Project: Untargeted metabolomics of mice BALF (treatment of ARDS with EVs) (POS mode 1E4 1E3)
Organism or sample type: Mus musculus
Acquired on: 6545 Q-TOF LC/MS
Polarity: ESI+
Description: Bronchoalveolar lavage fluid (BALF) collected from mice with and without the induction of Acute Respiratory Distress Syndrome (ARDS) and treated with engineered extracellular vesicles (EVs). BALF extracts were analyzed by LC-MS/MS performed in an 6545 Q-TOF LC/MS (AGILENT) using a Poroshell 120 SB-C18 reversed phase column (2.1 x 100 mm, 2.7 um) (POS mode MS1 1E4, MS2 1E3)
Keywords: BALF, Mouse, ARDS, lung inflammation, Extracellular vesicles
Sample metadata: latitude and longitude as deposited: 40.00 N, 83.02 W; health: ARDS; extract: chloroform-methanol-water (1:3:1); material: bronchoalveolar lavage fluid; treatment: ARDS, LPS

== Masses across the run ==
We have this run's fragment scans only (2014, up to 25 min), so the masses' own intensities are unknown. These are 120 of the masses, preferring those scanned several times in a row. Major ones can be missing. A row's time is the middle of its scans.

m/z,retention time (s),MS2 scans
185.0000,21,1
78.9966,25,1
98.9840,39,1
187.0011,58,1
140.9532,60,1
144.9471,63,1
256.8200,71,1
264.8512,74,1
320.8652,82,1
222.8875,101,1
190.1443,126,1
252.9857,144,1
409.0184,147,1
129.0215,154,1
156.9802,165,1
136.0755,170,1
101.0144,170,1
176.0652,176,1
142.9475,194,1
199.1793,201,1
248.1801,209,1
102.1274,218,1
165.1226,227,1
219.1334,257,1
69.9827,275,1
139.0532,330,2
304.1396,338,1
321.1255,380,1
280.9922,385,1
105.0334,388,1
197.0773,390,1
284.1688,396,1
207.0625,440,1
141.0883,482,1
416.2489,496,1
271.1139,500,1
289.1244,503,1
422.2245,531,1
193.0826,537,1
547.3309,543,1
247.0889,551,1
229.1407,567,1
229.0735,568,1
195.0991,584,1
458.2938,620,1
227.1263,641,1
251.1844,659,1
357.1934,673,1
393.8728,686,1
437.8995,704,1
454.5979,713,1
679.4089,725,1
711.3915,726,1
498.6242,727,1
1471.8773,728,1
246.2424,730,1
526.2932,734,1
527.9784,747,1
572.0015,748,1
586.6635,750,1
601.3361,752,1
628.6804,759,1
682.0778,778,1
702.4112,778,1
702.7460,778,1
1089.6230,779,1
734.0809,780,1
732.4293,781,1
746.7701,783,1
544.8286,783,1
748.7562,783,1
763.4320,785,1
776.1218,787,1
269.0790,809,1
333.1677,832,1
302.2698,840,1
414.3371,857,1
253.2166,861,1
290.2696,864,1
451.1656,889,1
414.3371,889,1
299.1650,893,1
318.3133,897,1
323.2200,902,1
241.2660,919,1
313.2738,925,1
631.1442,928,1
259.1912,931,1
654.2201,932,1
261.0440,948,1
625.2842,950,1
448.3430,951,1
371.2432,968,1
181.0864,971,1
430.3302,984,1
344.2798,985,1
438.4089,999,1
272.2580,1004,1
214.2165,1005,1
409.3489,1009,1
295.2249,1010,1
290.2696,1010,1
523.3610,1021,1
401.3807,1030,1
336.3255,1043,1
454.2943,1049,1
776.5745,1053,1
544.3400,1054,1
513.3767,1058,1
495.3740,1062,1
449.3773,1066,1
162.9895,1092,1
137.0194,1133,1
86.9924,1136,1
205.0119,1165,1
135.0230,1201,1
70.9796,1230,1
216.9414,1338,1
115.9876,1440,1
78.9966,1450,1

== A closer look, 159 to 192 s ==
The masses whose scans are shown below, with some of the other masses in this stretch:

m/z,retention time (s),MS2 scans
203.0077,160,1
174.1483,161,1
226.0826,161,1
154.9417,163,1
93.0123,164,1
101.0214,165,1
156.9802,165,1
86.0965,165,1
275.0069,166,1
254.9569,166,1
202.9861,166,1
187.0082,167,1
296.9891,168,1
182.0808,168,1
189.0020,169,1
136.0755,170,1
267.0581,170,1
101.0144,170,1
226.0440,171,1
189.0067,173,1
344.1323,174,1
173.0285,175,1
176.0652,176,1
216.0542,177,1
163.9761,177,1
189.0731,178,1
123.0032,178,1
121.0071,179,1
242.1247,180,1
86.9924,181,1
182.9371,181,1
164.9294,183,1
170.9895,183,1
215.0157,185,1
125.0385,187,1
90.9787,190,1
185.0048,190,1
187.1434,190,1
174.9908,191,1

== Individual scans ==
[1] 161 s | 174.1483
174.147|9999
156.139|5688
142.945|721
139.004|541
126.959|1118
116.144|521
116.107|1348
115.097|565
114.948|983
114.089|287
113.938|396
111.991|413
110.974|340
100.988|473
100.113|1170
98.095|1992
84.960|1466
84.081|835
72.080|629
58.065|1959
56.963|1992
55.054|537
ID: Likely formula C9H19NO2 ([M+H]+, ion C9H20NO2+). (p = 0.89).
Peaks: m/z 55.054 C4H7+ loss of C5H13NO2; m/z 58.065 C3H8N+ loss of C6H12O2; m/z 72.080 C4H10N+ loss of C5H10O2; m/z 84.081 C5H10N+ loss of C4H10O2; m/z 98.095 C6H12N+ loss of C3H8O2; m/z 100.113 C6H14N+ loss of C3H6O2; m/z 116.107 C6H14NO+ loss of C3H6O; m/z 116.144 C7H18N+ loss of C2H2O2; m/z 156.139 C9H18NO+ loss of H2O; m/z 174.147 C9H20NO2+ (precursor)

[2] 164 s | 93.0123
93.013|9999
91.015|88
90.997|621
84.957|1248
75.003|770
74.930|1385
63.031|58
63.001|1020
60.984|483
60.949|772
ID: Tentative composition CH5N2OS+. This scan alone may not settle the call.

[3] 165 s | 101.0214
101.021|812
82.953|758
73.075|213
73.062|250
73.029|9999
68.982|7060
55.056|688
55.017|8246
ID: Likely formula C4H4O3 ([M+H]+, ion C4H5O3+). (p = 0.83).
Peaks: m/z 55.017 C3H3O+ loss of CH2O2; m/z 73.029 C3H5O2+ loss of CO

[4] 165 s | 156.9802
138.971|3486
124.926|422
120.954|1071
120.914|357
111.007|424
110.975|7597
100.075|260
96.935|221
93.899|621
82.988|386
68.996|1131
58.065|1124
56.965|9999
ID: Reads as inorganic or metal-containing ion. (p = 0.80)

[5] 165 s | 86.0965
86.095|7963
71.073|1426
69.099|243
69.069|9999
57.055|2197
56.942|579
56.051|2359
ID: Likely formula C5H11N ([M+H]+, ion C5H12N+). (p = 0.89).
Peaks: m/z 56.051 C3H6N+ loss of C2H6; m/z 69.069 C5H9+ loss of NH3; m/z 86.095 C5H12N+ (precursor)
Possible structures for C5H11N [M+H]+ (probability): pentan-2-imine, CCCC(C)=N (0.11); 2-methylbutan-1-imine, CCC(C)C=N (0.07); something else (0.82)

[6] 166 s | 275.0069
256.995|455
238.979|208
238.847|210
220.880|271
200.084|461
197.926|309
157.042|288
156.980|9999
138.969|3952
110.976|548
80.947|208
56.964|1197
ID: Reads as inorganic or metal-containing ion. (p = 0.80)

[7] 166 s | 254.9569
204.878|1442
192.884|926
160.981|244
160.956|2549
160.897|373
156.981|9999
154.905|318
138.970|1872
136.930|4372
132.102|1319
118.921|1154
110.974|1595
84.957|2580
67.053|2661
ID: Reads as inorganic or metal-containing ion. (p = 0.80)

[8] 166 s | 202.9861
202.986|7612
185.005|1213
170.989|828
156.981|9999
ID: Reads as inorganic or metal-containing ion. This scan alone may not settle the call. (p = 0.78)

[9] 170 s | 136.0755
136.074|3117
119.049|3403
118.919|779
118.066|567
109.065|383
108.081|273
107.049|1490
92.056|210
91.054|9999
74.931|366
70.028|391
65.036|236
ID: Ion formula C8H10NO+; adduct and structure open. Possibly formed in the source. (p = 1.00).
Peaks: m/z 91.054 C7H7+ loss of CH3NO; m/z 107.049 C7H7O+ loss of CH3N; m/z 118.066 C8H8N+ loss of H2O; m/z 119.049 C8H7O+ loss of NH3; m/z 136.074 C8H10NO+ (precursor)

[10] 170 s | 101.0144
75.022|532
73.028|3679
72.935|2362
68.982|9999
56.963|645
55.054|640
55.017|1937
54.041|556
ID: Reads as inorganic or metal-containing ion. This scan alone may not settle the call. (p = 0.77)

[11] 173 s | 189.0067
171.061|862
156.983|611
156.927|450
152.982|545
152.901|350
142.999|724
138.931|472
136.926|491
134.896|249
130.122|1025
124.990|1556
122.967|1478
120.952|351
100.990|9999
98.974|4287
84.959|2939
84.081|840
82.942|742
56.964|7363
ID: Reads as calcium adduct ion (CaC5H9O5+). (p = 0.86)

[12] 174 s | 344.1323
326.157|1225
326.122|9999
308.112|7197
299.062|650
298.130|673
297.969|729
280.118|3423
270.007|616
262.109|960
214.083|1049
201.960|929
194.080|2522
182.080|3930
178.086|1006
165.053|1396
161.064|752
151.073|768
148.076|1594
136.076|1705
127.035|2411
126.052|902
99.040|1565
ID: [M+H]+ of C15H21NO8; probably N-Fructosyl tyrosine, O=C(O)C(Cc1ccc(O)cc1)NCC1(O)OC(CO)C(O)C1O or a near isomer. (p = 0.80). Likely class: Carboxylic acids and derivatives.
Peaks: m/z 136.076 C8H10NO+; m/z 148.076 C9H10NO+ loss of C6H12O7; m/z 165.053 C9H9O3+ loss of C6H13NO5; m/z 178.086 C10H12NO2+ loss of C5H10O6; m/z 182.080 C9H12NO3+ loss of C6H10O5; m/z 194.080 C10H12NO3+ loss of C5H10O5; m/z 262.109 C14H16NO4+; m/z 280.118 C14H18NO5+ loss of CH2O2 + H2O; m/z 298.130 C14H20NO6+ loss of CH2O2; m/z 308.112 C15H18NO6+ loss of 2 H2O; m/z 326.122 C15H20NO7+ loss of H2O
Possible structures for C15H21NO8 [M+H]+ (probability): N-Fructosyl tyrosine, O=C(O)C(Cc1ccc(O)cc1)NCC1(O)OC(CO)C(O)C1O (0.24); N-(1-deoxy-fructopyranos-1-yl)-tyrosine betaine, O=C(O)C(Cc1ccc(O)cc1)NCC1(O)OCC(O)C(O)C1O (0.15); O=C(O)C(Cc1ccc(O)cc1)NCC(=O)C(O)C(O)C(O)CO (0.03); something else (0.58)

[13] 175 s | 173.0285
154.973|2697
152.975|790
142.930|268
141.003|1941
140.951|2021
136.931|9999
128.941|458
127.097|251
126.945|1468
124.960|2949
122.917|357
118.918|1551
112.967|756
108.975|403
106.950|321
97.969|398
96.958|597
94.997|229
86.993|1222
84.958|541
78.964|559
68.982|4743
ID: Reads as inorganic or metal-containing ion. (p = 0.80)

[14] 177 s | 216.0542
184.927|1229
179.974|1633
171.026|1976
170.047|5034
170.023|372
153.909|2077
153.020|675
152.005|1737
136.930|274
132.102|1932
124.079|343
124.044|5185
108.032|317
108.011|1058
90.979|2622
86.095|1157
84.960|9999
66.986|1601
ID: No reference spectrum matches. No confident formula. Precursor loses CH2O2 to 170.047.

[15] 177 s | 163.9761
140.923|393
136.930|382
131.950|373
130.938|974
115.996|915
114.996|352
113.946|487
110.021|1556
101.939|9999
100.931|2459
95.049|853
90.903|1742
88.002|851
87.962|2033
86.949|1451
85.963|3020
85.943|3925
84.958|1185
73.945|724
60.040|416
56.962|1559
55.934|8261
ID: Reads as inorganic or metal-containing ion. (p = 0.80)

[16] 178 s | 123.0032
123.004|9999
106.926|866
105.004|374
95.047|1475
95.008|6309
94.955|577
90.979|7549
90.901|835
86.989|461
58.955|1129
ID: Reads as inorganic or metal-containing ion. (p = 0.80)

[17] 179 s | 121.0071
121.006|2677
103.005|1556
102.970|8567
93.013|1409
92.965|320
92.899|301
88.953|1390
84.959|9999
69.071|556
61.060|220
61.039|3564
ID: Reads as inorganic or metal-containing ion. (p = 0.80)

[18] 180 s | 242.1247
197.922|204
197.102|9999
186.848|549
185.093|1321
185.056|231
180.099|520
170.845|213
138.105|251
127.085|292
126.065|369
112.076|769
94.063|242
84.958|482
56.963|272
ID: Likely formula C9H15N5O3 ([M+H]+, ion C9H16N5O3+). (p = 0.85).
Peaks: m/z 112.076 C6H10NO+ loss of C3H6N4O2; m/z 185.093 C8H13N2O3+ loss of CH3N3; m/z 197.102 C8H13N4O2+ loss of CH3NO
Possible structures for C9H15N5O3 [M+H]+ (probability): [(4-butyl-2,5-dioxoimidazolidin-4-yl)methylideneamino]urea, CCCCC1(C=NNC(N)=O)NC(=O)NC1=O (0.19); something else (0.81)

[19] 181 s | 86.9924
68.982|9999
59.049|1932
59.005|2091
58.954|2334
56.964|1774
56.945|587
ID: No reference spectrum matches. No confident formula. Precursor loses H2O to 68.982.

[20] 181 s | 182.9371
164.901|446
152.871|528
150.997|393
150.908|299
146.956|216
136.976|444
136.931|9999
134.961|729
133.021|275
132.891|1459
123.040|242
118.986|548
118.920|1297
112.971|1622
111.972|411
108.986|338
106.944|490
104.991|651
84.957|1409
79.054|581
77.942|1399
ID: Tentative composition C5H2ClNaO2P+. This scan alone may not settle the call. (p = 0.71)

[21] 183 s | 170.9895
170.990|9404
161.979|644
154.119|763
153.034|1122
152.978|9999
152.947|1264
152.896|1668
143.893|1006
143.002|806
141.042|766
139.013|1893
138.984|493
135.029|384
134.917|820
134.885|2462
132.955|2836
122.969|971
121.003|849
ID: Ion formula C4H4NaO6+; adduct and structure open. This scan alone may not settle the call.

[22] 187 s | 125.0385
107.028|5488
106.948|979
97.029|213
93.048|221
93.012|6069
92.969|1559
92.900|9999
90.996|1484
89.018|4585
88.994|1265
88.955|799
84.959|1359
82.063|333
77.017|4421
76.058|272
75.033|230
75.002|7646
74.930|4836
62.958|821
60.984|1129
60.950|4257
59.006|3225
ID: Reads as aluminium adduct ion (AlC2H10O4+). This scan alone may not settle the call. (p = 0.77)

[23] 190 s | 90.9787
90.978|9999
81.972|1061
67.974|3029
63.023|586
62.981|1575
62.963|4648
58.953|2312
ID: Reads as salt cluster ion. (p = 0.80)

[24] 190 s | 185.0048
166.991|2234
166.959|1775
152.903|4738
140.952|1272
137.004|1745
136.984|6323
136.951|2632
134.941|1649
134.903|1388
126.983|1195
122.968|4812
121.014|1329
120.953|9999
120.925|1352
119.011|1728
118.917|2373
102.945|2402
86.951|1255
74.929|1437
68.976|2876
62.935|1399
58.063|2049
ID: Reads as inorganic or metal-containing ion. This scan alone may not settle the call. (p = 0.78)

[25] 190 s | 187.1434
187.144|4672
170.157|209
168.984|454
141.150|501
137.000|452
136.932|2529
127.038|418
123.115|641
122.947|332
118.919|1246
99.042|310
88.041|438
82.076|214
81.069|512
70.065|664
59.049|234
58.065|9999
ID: Tentatively 2,2,6,6-tetramethyl-4-nitropiperidine, CC1(C)CC([N+](=O)[O-])CC(C)(C)N1 (C9H18N2O2, [M+H]+). (p = 0.65). Likely class: Allyl-type 1,3-dipolar organic compounds.
Peaks: m/z 58.065 C3H8N+ loss of C6H11NO2; m/z 70.065 C4H8N+ loss of C5H11NO2; m/z 81.069 C6H9+ loss of C3H10N2O2; m/z 88.041 C3H6NO2+ loss of C6H13N; m/z 187.144 C9H19N2O2+ (precursor)
Possible structures for C9H18N2O2 [M+H]+ (probability): 2,2,6,6-tetramethyl-4-nitropiperidine, CC1(C)CC([N+](=O)[O-])CC(C)(C)N1 (0.65); (2,2,6,6-tetramethylpiperidin-4-yl) nitrite, CC1(C)CC(ON=O)CC(C)(C)N1 (0.04); something else (0.31)

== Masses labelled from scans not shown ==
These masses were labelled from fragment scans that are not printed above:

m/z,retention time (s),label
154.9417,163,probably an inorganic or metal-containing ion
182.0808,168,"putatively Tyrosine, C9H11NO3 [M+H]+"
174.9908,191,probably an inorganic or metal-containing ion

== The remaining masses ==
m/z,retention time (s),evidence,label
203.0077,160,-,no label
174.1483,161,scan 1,probably C9H19NO2 [M+H]+
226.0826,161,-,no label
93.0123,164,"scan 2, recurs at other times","tentatively CH5N2OS+ (perhaps background, or a peak's tail)"
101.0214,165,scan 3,probably C4H4O3 [M+H]+
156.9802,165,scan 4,probably an inorganic or metal-containing ion
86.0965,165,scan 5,probably C5H11N [M+H]+
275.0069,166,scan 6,probably an inorganic or metal-containing ion
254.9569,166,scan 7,probably an inorganic or metal-containing ion
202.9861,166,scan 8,probably an inorganic or metal-containing ion
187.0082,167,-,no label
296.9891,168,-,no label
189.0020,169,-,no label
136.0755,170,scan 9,C8H10NO+
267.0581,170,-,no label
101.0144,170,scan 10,probably an inorganic or metal-containing ion
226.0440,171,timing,probably [M+2Na-H]+ of the molecule that gives 182.0808 (putatively Tyrosine)
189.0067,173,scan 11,probably a calcium adduct ion
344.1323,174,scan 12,"likely N-Fructosyl tyrosine or an isomer, C15H21NO8 [M+H]+"
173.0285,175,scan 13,probably an inorganic or metal-containing ion
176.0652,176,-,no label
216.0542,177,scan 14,no label
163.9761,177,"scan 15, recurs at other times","probably an inorganic or metal-containing ion (perhaps background, or a peak's tail)"
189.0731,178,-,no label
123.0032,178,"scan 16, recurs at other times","probably an inorganic or metal-containing ion (perhaps background, or a peak's tail)"
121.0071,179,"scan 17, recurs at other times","probably an inorganic or metal-containing ion (perhaps background, or a peak's tail)"
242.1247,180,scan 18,probably C9H15N5O3 [M+H]+
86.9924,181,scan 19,no label
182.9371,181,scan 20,tentatively C5H2ClNaO2P+
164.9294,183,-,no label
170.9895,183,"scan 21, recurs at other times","probably C4H4NaO6+ (perhaps background, or a peak's tail)"
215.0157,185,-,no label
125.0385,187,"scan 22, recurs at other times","probably an aluminium adduct ion (perhaps background, or a peak's tail)"
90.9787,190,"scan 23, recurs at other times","probably a salt cluster ion (perhaps background, or a peak's tail)"
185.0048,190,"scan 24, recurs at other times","probably an inorganic or metal-containing ion (perhaps background, or a peak's tail)"
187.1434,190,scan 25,"tentatively 2,2,6,6-tetramethyl-4-nitropiperidine, C9H18N2O2 [M+H]+, usually a lab contaminant"

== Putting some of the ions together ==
- At 168 s, 2 masses probably come from one molecule, putatively Tyrosine (C9H11NO3): 182.0808 [M+H]+ and 226.0440 [M+2Na-H]+.